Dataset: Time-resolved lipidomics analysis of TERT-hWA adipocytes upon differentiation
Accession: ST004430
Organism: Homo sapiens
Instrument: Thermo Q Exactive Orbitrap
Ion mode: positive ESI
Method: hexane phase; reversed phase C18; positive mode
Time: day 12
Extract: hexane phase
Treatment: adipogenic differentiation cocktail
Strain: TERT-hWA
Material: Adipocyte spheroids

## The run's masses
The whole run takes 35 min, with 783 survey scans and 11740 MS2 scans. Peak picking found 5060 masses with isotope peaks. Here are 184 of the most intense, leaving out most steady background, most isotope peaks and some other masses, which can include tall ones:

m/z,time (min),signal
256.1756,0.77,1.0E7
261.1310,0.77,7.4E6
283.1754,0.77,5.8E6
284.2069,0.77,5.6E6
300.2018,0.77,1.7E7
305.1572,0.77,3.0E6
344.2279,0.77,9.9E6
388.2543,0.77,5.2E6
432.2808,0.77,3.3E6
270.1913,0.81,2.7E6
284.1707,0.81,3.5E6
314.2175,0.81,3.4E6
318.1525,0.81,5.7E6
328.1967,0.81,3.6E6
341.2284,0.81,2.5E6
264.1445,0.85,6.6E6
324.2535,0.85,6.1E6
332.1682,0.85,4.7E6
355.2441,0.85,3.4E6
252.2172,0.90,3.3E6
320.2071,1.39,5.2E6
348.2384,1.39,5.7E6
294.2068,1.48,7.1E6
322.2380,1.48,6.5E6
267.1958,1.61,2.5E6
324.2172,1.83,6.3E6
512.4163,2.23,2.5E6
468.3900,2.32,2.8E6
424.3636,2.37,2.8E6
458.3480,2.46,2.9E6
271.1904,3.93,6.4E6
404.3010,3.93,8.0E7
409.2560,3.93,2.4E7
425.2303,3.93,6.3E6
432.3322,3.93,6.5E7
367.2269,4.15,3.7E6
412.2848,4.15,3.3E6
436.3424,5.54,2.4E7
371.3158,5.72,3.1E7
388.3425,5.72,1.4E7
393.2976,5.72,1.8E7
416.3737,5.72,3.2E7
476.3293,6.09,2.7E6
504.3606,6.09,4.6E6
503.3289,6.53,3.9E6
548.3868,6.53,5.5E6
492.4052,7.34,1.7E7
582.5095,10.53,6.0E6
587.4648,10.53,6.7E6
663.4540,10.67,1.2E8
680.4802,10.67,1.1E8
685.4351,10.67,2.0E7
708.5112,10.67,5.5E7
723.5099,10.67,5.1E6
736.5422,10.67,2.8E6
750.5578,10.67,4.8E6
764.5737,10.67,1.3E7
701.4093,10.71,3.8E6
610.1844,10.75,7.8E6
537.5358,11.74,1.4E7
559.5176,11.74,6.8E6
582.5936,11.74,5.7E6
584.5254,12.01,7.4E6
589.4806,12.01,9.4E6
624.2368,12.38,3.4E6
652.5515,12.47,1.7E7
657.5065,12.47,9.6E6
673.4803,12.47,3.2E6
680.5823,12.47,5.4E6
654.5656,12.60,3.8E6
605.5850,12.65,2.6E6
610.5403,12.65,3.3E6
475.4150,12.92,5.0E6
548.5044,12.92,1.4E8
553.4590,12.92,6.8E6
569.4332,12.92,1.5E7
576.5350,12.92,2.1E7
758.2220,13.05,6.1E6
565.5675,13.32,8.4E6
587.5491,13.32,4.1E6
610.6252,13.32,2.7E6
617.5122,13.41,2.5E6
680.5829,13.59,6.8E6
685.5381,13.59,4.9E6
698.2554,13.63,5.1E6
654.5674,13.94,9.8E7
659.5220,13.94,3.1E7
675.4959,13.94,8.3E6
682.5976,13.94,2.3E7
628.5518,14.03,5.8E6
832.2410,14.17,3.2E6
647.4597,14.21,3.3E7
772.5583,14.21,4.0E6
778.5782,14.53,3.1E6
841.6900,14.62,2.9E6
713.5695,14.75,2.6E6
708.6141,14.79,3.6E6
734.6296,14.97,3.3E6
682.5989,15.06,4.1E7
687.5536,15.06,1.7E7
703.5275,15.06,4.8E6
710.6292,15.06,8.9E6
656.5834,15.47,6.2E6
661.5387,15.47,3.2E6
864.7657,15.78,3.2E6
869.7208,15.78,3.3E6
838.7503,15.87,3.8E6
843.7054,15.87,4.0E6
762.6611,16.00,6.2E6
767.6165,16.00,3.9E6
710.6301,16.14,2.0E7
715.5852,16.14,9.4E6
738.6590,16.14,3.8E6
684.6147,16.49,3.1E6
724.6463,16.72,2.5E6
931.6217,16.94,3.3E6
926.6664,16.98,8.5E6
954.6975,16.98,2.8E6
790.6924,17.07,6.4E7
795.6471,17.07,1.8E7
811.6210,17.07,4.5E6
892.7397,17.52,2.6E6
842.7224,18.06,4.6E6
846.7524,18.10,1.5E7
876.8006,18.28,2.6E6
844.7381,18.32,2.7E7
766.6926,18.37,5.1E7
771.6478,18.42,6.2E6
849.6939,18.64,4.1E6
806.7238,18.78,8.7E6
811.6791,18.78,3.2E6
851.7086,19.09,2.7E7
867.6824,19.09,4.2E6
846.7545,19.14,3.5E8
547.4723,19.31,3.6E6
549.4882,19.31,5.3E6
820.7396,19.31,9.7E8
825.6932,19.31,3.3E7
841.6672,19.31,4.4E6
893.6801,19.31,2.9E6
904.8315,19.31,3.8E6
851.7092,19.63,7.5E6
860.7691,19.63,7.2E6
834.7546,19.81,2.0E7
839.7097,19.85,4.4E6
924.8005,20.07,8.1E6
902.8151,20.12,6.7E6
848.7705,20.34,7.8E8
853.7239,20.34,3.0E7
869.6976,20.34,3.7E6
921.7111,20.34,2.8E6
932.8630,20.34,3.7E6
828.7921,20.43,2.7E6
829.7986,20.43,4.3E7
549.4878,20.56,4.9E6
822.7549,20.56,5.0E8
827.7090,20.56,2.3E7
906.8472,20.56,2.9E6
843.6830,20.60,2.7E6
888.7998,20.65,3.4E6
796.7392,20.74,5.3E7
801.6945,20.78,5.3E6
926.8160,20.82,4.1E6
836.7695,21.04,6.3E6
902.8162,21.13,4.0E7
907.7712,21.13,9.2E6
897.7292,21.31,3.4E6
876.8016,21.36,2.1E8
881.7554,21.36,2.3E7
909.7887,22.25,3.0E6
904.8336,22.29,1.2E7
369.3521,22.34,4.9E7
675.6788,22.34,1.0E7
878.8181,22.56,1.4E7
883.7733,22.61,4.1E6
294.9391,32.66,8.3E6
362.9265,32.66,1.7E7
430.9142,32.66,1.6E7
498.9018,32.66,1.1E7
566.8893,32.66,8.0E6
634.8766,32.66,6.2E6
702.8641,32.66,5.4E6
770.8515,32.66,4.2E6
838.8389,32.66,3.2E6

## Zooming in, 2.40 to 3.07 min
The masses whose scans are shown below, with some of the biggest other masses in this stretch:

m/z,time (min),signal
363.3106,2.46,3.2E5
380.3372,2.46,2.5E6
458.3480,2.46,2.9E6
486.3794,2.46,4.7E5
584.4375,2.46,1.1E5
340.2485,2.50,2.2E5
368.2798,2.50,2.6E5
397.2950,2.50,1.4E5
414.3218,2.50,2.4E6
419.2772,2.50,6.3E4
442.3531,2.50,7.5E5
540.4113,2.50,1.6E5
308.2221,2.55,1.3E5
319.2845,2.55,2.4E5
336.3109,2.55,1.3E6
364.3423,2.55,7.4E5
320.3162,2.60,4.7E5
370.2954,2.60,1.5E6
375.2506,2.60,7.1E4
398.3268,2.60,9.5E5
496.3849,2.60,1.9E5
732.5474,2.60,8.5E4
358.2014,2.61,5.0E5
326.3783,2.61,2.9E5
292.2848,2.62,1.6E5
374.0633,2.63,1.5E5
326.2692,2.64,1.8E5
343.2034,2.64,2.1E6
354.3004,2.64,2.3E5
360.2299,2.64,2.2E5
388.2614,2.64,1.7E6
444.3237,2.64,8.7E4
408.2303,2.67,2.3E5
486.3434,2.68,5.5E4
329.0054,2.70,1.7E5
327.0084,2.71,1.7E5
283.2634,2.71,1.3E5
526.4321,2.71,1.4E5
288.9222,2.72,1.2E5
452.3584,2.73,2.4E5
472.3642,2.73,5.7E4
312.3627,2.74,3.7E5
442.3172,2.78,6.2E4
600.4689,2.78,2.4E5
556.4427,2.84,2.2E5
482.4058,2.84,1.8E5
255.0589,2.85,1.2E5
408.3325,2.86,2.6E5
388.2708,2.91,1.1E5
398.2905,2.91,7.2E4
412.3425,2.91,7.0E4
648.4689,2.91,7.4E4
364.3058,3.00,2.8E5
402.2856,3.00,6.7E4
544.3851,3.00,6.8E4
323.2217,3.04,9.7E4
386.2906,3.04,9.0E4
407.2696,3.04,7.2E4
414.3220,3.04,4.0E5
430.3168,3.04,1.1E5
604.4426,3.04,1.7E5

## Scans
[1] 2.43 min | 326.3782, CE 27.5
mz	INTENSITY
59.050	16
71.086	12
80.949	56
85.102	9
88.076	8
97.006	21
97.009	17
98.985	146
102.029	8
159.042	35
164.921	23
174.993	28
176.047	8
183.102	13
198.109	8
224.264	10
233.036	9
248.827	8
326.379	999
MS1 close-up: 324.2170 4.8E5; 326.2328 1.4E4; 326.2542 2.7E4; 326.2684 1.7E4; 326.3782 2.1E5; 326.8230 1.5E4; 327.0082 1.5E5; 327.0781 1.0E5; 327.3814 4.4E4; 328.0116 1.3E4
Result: Ion formula probably C22H48N+. This spectrum alone may not be enough to confirm it.

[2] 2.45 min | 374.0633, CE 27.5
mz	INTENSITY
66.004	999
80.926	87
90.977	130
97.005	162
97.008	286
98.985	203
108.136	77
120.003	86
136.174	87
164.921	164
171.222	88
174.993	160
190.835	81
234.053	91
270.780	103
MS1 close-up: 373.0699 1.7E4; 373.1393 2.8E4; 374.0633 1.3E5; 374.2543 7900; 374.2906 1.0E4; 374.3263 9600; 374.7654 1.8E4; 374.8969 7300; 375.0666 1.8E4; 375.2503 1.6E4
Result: Likely inorganic or metal-containing ion. A better scan would help confirm this. Estimated probability 0.78.

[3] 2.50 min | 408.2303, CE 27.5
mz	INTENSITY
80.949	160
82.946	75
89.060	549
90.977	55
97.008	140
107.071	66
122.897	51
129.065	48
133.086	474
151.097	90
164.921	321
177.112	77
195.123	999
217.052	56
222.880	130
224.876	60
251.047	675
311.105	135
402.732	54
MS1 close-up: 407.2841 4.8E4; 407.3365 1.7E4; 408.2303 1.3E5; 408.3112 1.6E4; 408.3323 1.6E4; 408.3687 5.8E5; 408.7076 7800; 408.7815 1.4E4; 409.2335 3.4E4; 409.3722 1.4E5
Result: Fragments with one fitting formula: 133.086 C6H13O3+, 107.071 C4H11O3+, 89.060 C4H9O2+. Often a marker: 133.086 (polyethylene glycol unit), 89.060 (polyethylene glycol unit); isomers are possible. No confident formula. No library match. The spectrum may be mixed.

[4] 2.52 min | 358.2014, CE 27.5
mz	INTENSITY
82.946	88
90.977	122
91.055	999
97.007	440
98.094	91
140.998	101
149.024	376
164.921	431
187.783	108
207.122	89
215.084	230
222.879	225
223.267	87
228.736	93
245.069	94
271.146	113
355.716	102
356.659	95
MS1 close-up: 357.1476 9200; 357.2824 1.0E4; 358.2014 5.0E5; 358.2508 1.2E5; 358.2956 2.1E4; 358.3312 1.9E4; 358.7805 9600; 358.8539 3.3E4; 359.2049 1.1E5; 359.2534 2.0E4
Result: Ion formula probably C21H28NO4+. A better scan would help confirm this. Much of the strong signal is not assigned to this ion.

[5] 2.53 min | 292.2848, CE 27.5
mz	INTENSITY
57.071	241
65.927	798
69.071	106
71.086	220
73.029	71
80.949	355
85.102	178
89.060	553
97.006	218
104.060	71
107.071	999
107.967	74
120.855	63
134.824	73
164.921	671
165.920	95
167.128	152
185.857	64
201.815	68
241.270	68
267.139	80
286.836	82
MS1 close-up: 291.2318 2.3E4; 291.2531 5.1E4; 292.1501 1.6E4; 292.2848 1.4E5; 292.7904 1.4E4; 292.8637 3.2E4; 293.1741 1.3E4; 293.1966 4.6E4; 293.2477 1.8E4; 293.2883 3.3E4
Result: Ion formula probably C16H38NO3+. Estimated probability 0.51.
Fragment ions: m/z 57.071 C4H9+; m/z 69.071 C5H9+; m/z 71.086 C5H11+; m/z 73.029 C3H5O2+; m/z 85.102 C6H13+; m/z 107.071 C4H11O3+ (C12H27N lost)

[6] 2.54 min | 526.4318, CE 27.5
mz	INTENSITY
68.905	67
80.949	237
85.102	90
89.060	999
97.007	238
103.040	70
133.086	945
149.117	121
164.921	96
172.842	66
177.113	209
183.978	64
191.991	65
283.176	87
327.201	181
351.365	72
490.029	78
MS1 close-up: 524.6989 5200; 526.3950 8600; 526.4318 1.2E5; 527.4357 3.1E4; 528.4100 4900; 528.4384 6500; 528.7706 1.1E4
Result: C27H60NO8+; most likely C27H56O8 as [M+NH4]+. No structure assigned. Estimated probability 0.89. Class: Organooxygen compounds.
Chance of each structure for C27H56O8 [M+NH4]+: CCCCCCCCCCCCCOCCOCCOCCOCCOCCOCCOCCO 27%; CC(C)CCCCCCCCCCOCCOCCOCCOCCOCCOCCOCCO 7%; CCCCCCCCCCCC(C)OCCOCCOCCOCCOCCOCCOCCO (in silico) 4%; something else 62%
Fragment ions: m/z 85.102 C6H13+; m/z 103.040 C4H7O3+; m/z 149.117 C7H17O3+; m/z 283.176 C12H27O7+; m/z 351.365 C24H47O+

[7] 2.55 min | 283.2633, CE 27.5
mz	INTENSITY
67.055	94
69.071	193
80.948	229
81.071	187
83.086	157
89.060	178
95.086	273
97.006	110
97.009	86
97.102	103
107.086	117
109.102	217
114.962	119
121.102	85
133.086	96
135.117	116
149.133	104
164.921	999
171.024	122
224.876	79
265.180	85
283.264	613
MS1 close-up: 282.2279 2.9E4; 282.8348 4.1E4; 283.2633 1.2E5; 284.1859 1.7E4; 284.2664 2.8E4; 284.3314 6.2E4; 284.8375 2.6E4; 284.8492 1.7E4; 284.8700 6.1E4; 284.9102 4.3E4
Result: C18H35O2+; most likely C18H34O2 as [M+H]+. No structure assigned. Estimated probability 0.89.
Fragment ions: m/z 67.055 C5H7+; m/z 69.071 C5H9+; m/z 81.071 C6H9+; m/z 83.086 C6H11+; m/z 95.086 C7H11+ (C11H24O2 lost); m/z 97.102 C7H13+ (C11H22O2 lost); m/z 107.086 C8H11+; m/z 109.102 C8H13+ (C10H22O2 lost); m/z 121.102 C9H13+; m/z 135.117 C10H15+; m/z 149.133 C11H17+; m/z 283.264 C18H35O2+ precursor

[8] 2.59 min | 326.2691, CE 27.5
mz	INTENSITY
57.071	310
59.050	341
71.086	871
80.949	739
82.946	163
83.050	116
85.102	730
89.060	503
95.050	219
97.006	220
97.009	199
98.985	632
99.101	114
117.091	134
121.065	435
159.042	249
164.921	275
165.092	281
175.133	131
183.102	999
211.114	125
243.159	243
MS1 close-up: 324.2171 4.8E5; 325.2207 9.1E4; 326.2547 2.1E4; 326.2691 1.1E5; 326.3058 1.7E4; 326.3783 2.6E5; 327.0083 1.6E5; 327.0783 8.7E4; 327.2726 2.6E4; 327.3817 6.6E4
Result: C19H36NO3+; most likely C19H32O3 as [M+NH4]+. No structure assigned. Estimated probability 0.95.
Chance of each structure for C19H32O3 [M+NH4]+: 2-[2-[4-(2-methyloctan-2-yl)phenoxy]ethoxy]ethanol, CCCCCCC(C)(C)c1ccc(OCCOCCO)cc1 15%; 2-[2-(4-nonylphenoxy)ethoxy]ethanol, CCCCCCCCCc1ccc(OCCOCCO)cc1 7%; 2-[2-(4-nonan-2-ylphenoxy)ethoxy]ethanol, CCCCCCCC(C)c1ccc(OCCOCCO)cc1 3%; something else 75%
Fragment ions: m/z 57.071 C4H9+; m/z 59.050 C3H7O+; m/z 71.086 C5H11+; m/z 83.050 C5H7O+; m/z 85.102 C6H13+; m/z 95.050 C6H7O+; m/z 117.091 C6H13O2+; m/z 121.065 C8H9O+; m/z 165.092 C10H13O2+; m/z 175.133 C9H19O3+ (C10H17N lost); m/z 183.102 C10H15O3+ (C9H21N lost)

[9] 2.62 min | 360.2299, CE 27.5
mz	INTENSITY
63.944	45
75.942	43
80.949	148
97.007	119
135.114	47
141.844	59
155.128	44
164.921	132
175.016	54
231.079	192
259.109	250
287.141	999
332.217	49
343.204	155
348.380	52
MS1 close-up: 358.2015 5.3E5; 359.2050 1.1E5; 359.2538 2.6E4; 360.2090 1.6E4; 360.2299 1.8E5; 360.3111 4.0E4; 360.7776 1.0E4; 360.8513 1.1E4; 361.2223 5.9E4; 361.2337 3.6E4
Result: Composition C18H35NO4P+; not identified further. This ion alone may not settle the call. Estimated probability 0.95.
Fragment ions: m/z 175.016 C6H8O4P+ (C12H27N lost); m/z 231.079 C10H16O4P+ (C8H19N lost); m/z 287.141 C14H24O4P+ (C4H11N lost); m/z 343.204 C18H32O4P+ (NH3 lost)

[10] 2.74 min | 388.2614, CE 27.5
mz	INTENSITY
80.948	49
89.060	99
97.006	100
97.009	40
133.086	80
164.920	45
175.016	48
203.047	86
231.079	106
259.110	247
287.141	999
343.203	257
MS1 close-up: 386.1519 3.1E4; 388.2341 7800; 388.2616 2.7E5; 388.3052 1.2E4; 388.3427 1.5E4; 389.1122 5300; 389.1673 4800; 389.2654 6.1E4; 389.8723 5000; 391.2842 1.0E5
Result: C20H39NO4P+; most likely C20H35O4P as [M+NH4]+. No structure assigned. Estimated probability 0.87.
Fragment ions: m/z 175.016 C6H8O4P+; m/z 203.047 C8H12O4P+ (C12H27N lost); m/z 231.079 C10H16O4P+ (C10H23N lost); m/z 259.110 C12H20O4P+ (C8H19N lost); m/z 287.141 C14H24O4P+ (C6H15N lost); m/z 343.203 C18H32O4P+ (C2H7N lost)

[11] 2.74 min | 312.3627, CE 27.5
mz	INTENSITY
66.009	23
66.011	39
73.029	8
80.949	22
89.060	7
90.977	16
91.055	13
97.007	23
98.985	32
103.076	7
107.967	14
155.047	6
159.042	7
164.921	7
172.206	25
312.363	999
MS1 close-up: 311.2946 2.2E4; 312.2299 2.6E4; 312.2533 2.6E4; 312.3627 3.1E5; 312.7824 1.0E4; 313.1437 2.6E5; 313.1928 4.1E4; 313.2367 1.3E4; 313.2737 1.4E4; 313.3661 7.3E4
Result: Fragments with one fitting formula: 172.206 C11H26N+, 103.076 C5H11O2+, 91.055 C7H7+, 89.060 C4H9O2+, 73.029 C3H5O2+. Often a marker: 91.055 (benzyl or tropylium), 89.060 (polyethylene glycol unit); isomers are possible. No confident formula. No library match.

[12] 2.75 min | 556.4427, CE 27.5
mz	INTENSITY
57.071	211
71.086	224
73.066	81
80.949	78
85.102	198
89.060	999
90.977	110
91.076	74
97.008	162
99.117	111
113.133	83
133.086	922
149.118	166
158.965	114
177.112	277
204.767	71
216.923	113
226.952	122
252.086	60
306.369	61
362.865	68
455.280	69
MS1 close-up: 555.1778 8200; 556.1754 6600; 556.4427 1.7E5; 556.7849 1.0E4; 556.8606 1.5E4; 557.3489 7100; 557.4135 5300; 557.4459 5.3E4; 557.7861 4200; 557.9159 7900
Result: C28H62NO9+; most likely C28H58O9 as [M+NH4]+. No structure assigned. Estimated probability 0.99. Class: Organooxygen compounds.
Chance of each structure for C28H58O9 [M+NH4]+: Octaethylene glycol monododecyl ether, CCCCCCCCCCCCOCCOCCOCCOCCOCCOCCOCCOCCO 46%; CCCCCCOCCOCCOCCOCCOCCOCCOCCOCCOCCCCCC 5%; something else 49%
Fragment ions: m/z 57.071 C4H9+; m/z 71.086 C5H11+; m/z 73.066 C4H9O+; m/z 85.102 C6H13+; m/z 89.060 C4H9O2+; m/z 91.076 C4H11O2+; m/z 99.117 C7H15+; m/z 113.133 C8H17+; m/z 133.086 C6H13O3+; m/z 149.118 C7H17O3+; m/z 177.112 C8H17O4+

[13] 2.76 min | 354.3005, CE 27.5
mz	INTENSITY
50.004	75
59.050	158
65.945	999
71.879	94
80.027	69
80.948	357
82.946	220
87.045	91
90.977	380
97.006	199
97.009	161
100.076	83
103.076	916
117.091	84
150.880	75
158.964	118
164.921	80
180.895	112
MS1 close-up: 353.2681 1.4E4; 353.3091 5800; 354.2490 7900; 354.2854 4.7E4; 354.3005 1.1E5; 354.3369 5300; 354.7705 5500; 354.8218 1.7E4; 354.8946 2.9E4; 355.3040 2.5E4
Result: Ion formula probably C21H40NO3+. A better scan would help confirm this. Much of the strong signal is not assigned to this ion.

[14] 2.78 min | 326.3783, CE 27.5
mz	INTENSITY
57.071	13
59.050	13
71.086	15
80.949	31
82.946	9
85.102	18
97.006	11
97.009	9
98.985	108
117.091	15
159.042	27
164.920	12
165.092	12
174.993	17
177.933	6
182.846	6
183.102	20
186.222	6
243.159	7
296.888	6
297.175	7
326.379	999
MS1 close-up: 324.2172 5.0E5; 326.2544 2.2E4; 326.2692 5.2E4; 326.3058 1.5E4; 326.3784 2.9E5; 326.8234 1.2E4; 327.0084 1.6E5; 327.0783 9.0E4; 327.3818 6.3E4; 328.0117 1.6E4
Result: Ion formula probably C22H48N+. This spectrum alone may not be enough to confirm it.

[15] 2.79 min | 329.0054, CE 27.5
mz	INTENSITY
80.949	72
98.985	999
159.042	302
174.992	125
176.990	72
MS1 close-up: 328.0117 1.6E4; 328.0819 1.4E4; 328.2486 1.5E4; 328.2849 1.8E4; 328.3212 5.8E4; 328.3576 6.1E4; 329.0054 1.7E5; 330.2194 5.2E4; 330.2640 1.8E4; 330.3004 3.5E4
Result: Ion formula probably C9H19Cl3O4P+. The selected precursor is its M+2 isotope peak.

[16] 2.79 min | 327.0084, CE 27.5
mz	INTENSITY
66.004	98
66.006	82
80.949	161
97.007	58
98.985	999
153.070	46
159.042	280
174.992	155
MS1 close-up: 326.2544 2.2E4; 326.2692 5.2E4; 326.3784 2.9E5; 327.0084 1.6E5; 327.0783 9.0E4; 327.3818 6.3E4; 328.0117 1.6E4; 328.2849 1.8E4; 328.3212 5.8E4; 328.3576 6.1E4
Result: Ion formula probably C9H19Cl3O4P+. The spectrum may be mixed.

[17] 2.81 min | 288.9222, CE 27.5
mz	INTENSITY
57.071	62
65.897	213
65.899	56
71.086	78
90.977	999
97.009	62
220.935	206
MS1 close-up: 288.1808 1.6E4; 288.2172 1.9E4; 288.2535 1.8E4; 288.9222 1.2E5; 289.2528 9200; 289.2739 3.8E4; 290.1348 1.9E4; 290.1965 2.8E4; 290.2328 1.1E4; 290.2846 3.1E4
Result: Likely inorganic or metal-containing ion. Estimated probability 0.80.

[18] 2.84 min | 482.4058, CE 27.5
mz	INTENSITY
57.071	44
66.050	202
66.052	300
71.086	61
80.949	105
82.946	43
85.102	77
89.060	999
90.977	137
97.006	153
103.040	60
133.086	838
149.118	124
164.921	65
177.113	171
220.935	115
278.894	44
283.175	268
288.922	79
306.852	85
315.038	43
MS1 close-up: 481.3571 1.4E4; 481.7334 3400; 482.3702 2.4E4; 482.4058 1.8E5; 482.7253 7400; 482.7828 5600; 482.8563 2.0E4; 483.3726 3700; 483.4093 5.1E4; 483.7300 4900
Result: C25H56NO7+; most likely C25H52O7 as [M+NH4]+. No structure assigned. Estimated probability 0.90. Class: Organooxygen compounds. A better scan would help confirm this.
Chance of each structure for C25H52O7 [M+NH4]+: CCCCCCCCCCCCCOCCOCCOCCOCCOCCOCCO 34%; something else 66%
Fragment ions: m/z 57.071 C4H9+; m/z 71.086 C5H11+; m/z 85.102 C6H13+; m/z 103.040 C4H7O3+; m/z 149.118 C7H17O3+

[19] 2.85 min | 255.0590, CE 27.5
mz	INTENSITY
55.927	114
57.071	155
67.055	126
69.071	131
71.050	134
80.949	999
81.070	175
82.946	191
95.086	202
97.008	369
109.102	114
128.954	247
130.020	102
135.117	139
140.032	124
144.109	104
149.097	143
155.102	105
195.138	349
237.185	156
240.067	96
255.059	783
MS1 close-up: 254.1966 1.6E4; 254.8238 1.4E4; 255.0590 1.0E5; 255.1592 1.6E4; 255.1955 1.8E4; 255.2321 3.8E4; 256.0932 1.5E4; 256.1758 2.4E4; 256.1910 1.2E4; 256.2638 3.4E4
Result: Fragments with one fitting formula: 71.050 C4H7O+. No confident formula. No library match.

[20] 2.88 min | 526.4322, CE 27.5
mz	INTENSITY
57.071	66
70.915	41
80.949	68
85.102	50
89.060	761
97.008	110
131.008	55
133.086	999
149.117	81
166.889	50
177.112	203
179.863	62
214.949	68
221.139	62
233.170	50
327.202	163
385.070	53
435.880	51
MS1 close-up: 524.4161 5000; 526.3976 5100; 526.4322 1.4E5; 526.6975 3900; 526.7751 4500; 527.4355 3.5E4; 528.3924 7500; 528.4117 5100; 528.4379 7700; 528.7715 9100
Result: C27H60NO8+; most likely C27H56O8 as [M+NH4]+. No structure assigned. Estimated probability 0.89. Class: Organooxygen compounds.
Chance of each structure for C27H56O8 [M+NH4]+: CCCCCCCCCCCCCOCCOCCOCCOCCOCCOCCOCCO 27%; CC(C)CCCCCCCCCCOCCOCCOCCOCCOCCOCCOCCO 7%; CCCCCCCCCCCC(C)OCCOCCOCCOCCOCCOCCOCCO (in silico) 4%; something else 62%
Fragment ions: m/z 57.071 C4H9+; m/z 85.102 C6H13+; m/z 149.117 C7H17O3+; m/z 327.202 C14H31O8+ (C13H29N lost)

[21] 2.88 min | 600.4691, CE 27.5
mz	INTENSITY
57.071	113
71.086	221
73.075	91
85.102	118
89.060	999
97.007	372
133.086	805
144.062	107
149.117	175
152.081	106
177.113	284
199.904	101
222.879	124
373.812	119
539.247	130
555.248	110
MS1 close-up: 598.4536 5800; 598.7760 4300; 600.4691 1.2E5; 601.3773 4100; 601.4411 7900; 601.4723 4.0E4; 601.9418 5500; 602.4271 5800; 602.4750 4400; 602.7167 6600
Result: Likely Polidocanol, CCCCCCCCCCCCOCCOCCOCCOCCOCCOCCOCCOCCOCCO or a close isomer (C30H62O10, [M+NH4]+). Estimated probability 0.78.
Fragment ions: m/z 57.071 C4H9+; m/z 71.086 C5H11+; m/z 85.102 C6H13+; m/z 89.060 C4H9O2+; m/z 133.086 C6H13O3+; m/z 149.117 C7H17O3+; m/z 177.113 C8H17O4+

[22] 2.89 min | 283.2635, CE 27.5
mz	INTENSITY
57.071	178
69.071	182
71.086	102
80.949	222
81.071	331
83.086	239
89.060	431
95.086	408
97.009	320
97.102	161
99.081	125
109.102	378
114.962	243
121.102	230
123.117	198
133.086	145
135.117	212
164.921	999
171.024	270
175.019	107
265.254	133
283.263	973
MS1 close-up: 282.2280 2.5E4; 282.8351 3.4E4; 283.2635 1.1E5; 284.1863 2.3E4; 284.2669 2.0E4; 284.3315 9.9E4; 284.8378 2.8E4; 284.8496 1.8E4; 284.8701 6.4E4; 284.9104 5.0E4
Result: C18H35O2+; most likely C18H34O2 as [M+H]+. No structure assigned. Estimated probability 0.89. The spectrum may be mixed.
Fragment ions: m/z 57.071 C4H9+; m/z 69.071 C5H9+; m/z 71.086 C5H11+; m/z 81.071 C6H9+; m/z 83.086 C6H11+; m/z 95.086 C7H11+ (C11H24O2 lost); m/z 97.102 C7H13+ (C11H22O2 lost); m/z 99.081 C6H11O+ (C12H24O lost); m/z 109.102 C8H13+ (C10H22O2 lost); m/z 121.102 C9H13+; m/z 123.117 C9H15+ (C9H20O2 lost); m/z 135.117 C10H15+; m/z 265.254 C18H33O+ (H2O lost); m/z 283.263 C18H35O2+ precursor

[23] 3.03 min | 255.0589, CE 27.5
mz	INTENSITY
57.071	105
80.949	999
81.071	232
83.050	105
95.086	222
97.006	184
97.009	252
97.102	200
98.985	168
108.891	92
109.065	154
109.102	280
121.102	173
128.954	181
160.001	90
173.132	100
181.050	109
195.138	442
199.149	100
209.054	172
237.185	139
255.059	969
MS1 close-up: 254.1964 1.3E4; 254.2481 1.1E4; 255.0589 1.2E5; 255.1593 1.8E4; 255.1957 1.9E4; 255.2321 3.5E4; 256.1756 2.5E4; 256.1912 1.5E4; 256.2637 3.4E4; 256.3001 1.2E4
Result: Precursor loses CH2O2 to 209.054. No confident formula. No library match.

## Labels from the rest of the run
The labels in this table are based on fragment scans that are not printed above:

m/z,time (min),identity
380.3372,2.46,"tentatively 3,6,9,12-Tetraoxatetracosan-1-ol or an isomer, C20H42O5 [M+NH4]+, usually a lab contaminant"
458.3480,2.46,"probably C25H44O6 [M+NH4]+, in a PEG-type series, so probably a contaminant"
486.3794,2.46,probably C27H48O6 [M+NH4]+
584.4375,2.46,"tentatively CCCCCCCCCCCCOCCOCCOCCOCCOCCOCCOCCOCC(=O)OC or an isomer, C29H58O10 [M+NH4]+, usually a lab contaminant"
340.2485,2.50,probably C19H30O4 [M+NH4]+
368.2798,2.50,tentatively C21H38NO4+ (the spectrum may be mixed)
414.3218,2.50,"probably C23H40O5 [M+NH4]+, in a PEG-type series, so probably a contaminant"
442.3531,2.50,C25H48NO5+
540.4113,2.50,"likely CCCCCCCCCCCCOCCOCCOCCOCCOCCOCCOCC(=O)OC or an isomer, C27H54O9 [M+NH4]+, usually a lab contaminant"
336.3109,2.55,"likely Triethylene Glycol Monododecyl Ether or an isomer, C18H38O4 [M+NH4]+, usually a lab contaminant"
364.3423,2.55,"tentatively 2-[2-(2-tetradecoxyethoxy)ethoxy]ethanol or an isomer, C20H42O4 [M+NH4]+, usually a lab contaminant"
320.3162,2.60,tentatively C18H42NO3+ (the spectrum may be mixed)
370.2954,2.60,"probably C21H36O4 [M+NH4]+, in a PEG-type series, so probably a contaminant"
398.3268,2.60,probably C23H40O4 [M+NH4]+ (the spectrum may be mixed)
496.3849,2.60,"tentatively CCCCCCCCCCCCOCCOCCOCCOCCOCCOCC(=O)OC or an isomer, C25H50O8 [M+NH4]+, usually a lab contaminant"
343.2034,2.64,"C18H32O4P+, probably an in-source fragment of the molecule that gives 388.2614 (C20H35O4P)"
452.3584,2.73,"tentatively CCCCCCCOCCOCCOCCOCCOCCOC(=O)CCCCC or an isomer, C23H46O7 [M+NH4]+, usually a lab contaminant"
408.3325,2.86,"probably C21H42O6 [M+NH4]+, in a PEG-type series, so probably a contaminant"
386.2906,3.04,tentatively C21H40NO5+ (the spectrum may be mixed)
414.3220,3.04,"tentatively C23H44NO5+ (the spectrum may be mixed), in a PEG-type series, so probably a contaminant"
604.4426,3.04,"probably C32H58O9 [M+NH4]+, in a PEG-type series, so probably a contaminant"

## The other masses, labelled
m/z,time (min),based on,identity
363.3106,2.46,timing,"probably [M+H]+ of the molecule that gives 380.3372 (tentatively 3,6,9,12-Tetraoxatetracosan-1-ol or an isomer), usually a lab contaminant"
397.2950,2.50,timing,"probably [M+H]+ of the molecule that gives 414.3218 (C23H40O5), in a PEG-type series, so probably a contaminant"
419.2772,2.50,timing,"probably [M+Na]+ of the molecule that gives 414.3218 (C23H40O5), in a PEG-type series, so probably a contaminant"
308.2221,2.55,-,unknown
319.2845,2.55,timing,"probably [M+H]+ of the molecule that gives 336.3109 (likely Triethylene Glycol Monododecyl Ether or an isomer), usually a lab contaminant"
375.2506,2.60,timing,"probably [M+Na]+ of the molecule that gives 370.2954 (C21H36O4), in a PEG-type series, so probably a contaminant"
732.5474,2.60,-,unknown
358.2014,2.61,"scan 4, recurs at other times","tentatively C21H28NO4+ (the spectrum may be mixed) (perhaps background, or a peak's tail)"
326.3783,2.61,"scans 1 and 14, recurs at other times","tentatively C22H48N+ (perhaps background, or a peak's tail)"
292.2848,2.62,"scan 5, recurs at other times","tentatively C16H38NO3+ (perhaps background, or a peak's tail)"
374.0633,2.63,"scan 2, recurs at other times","probably an inorganic or metal-containing ion (perhaps background, or a peak's tail)"
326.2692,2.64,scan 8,"probably C19H32O3 [M+NH4]+, in a PEG-type series, so probably a contaminant"
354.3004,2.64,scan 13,tentatively C21H40NO3+ (the spectrum may be mixed)
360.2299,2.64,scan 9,probably C18H35NO4P+
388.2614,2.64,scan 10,probably C20H35O4P [M+NH4]+
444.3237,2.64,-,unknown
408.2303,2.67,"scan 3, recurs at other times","unknown (perhaps background, or a peak's tail)"
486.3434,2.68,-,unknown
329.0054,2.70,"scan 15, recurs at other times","perhaps an isotope peak of C9H19Cl3O4P+ (perhaps background, or a peak's tail)"
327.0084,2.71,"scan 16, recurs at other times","tentatively C9H19Cl3O4P+ (the spectrum may be mixed) (perhaps background, or a peak's tail)"
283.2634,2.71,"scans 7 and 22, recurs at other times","probably C18H34O2 [M+H]+ (perhaps background, or a peak's tail)"
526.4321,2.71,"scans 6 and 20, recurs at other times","probably C27H56O8 [M+NH4]+ (perhaps background, or a peak's tail)"
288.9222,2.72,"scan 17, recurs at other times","probably an inorganic or metal-containing ion (perhaps background, or a peak's tail)"
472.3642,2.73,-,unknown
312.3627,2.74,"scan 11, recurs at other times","unknown (perhaps background, or a peak's tail)"
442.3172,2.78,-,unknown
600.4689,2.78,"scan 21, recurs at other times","likely Polidocanol or an isomer, C30H62O10 [M+NH4]+, usually a lab contaminant (perhaps background, or a peak's tail)"
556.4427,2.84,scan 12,probably C28H58O9 [M+NH4]+
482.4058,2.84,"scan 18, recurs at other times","probably C25H52O7 [M+NH4]+ (perhaps background, or a peak's tail)"
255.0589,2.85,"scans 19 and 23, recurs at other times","unknown (perhaps background, or a peak's tail)"
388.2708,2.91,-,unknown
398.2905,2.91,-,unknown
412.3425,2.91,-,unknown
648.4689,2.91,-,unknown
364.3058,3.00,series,"likely an ethoxylated polymer, in a series with steps of C2H4O"
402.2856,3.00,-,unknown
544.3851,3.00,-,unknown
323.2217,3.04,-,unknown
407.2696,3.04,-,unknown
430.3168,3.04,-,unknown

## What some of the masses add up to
- At 2.46 min, 2 masses probably come from one molecule, tentatively 3,6,9,12-Tetraoxatetracosan-1-ol or an isomer (C20H42O5), usually a lab contaminant: 380.3372 [M+NH4]+ and 363.3106 [M+H]+.
- At 2.50 min, 3 masses probably come from one molecule, C23H40O5, in a PEG-type series, so probably a contaminant: 414.3218 [M+NH4]+, 397.2950 [M+H]+ and 419.2772 [M+Na]+.
- At 2.55 min, 2 masses probably come from one molecule, likely Triethylene Glycol Monododecyl Ether or an isomer (C18H38O4), usually a lab contaminant: 336.3109 [M+NH4]+ and 319.2845 [M+H]+.
- At 2.60 min, 2 masses probably come from one molecule, C21H36O4, in a PEG-type series, so probably a contaminant: 370.2954 [M+NH4]+ and 375.2506 [M+Na]+.
- At 2.64 min, 2 masses probably come from one molecule, C20H35O4P: 388.2614 [M+NH4]+ and 343.2034 fragment.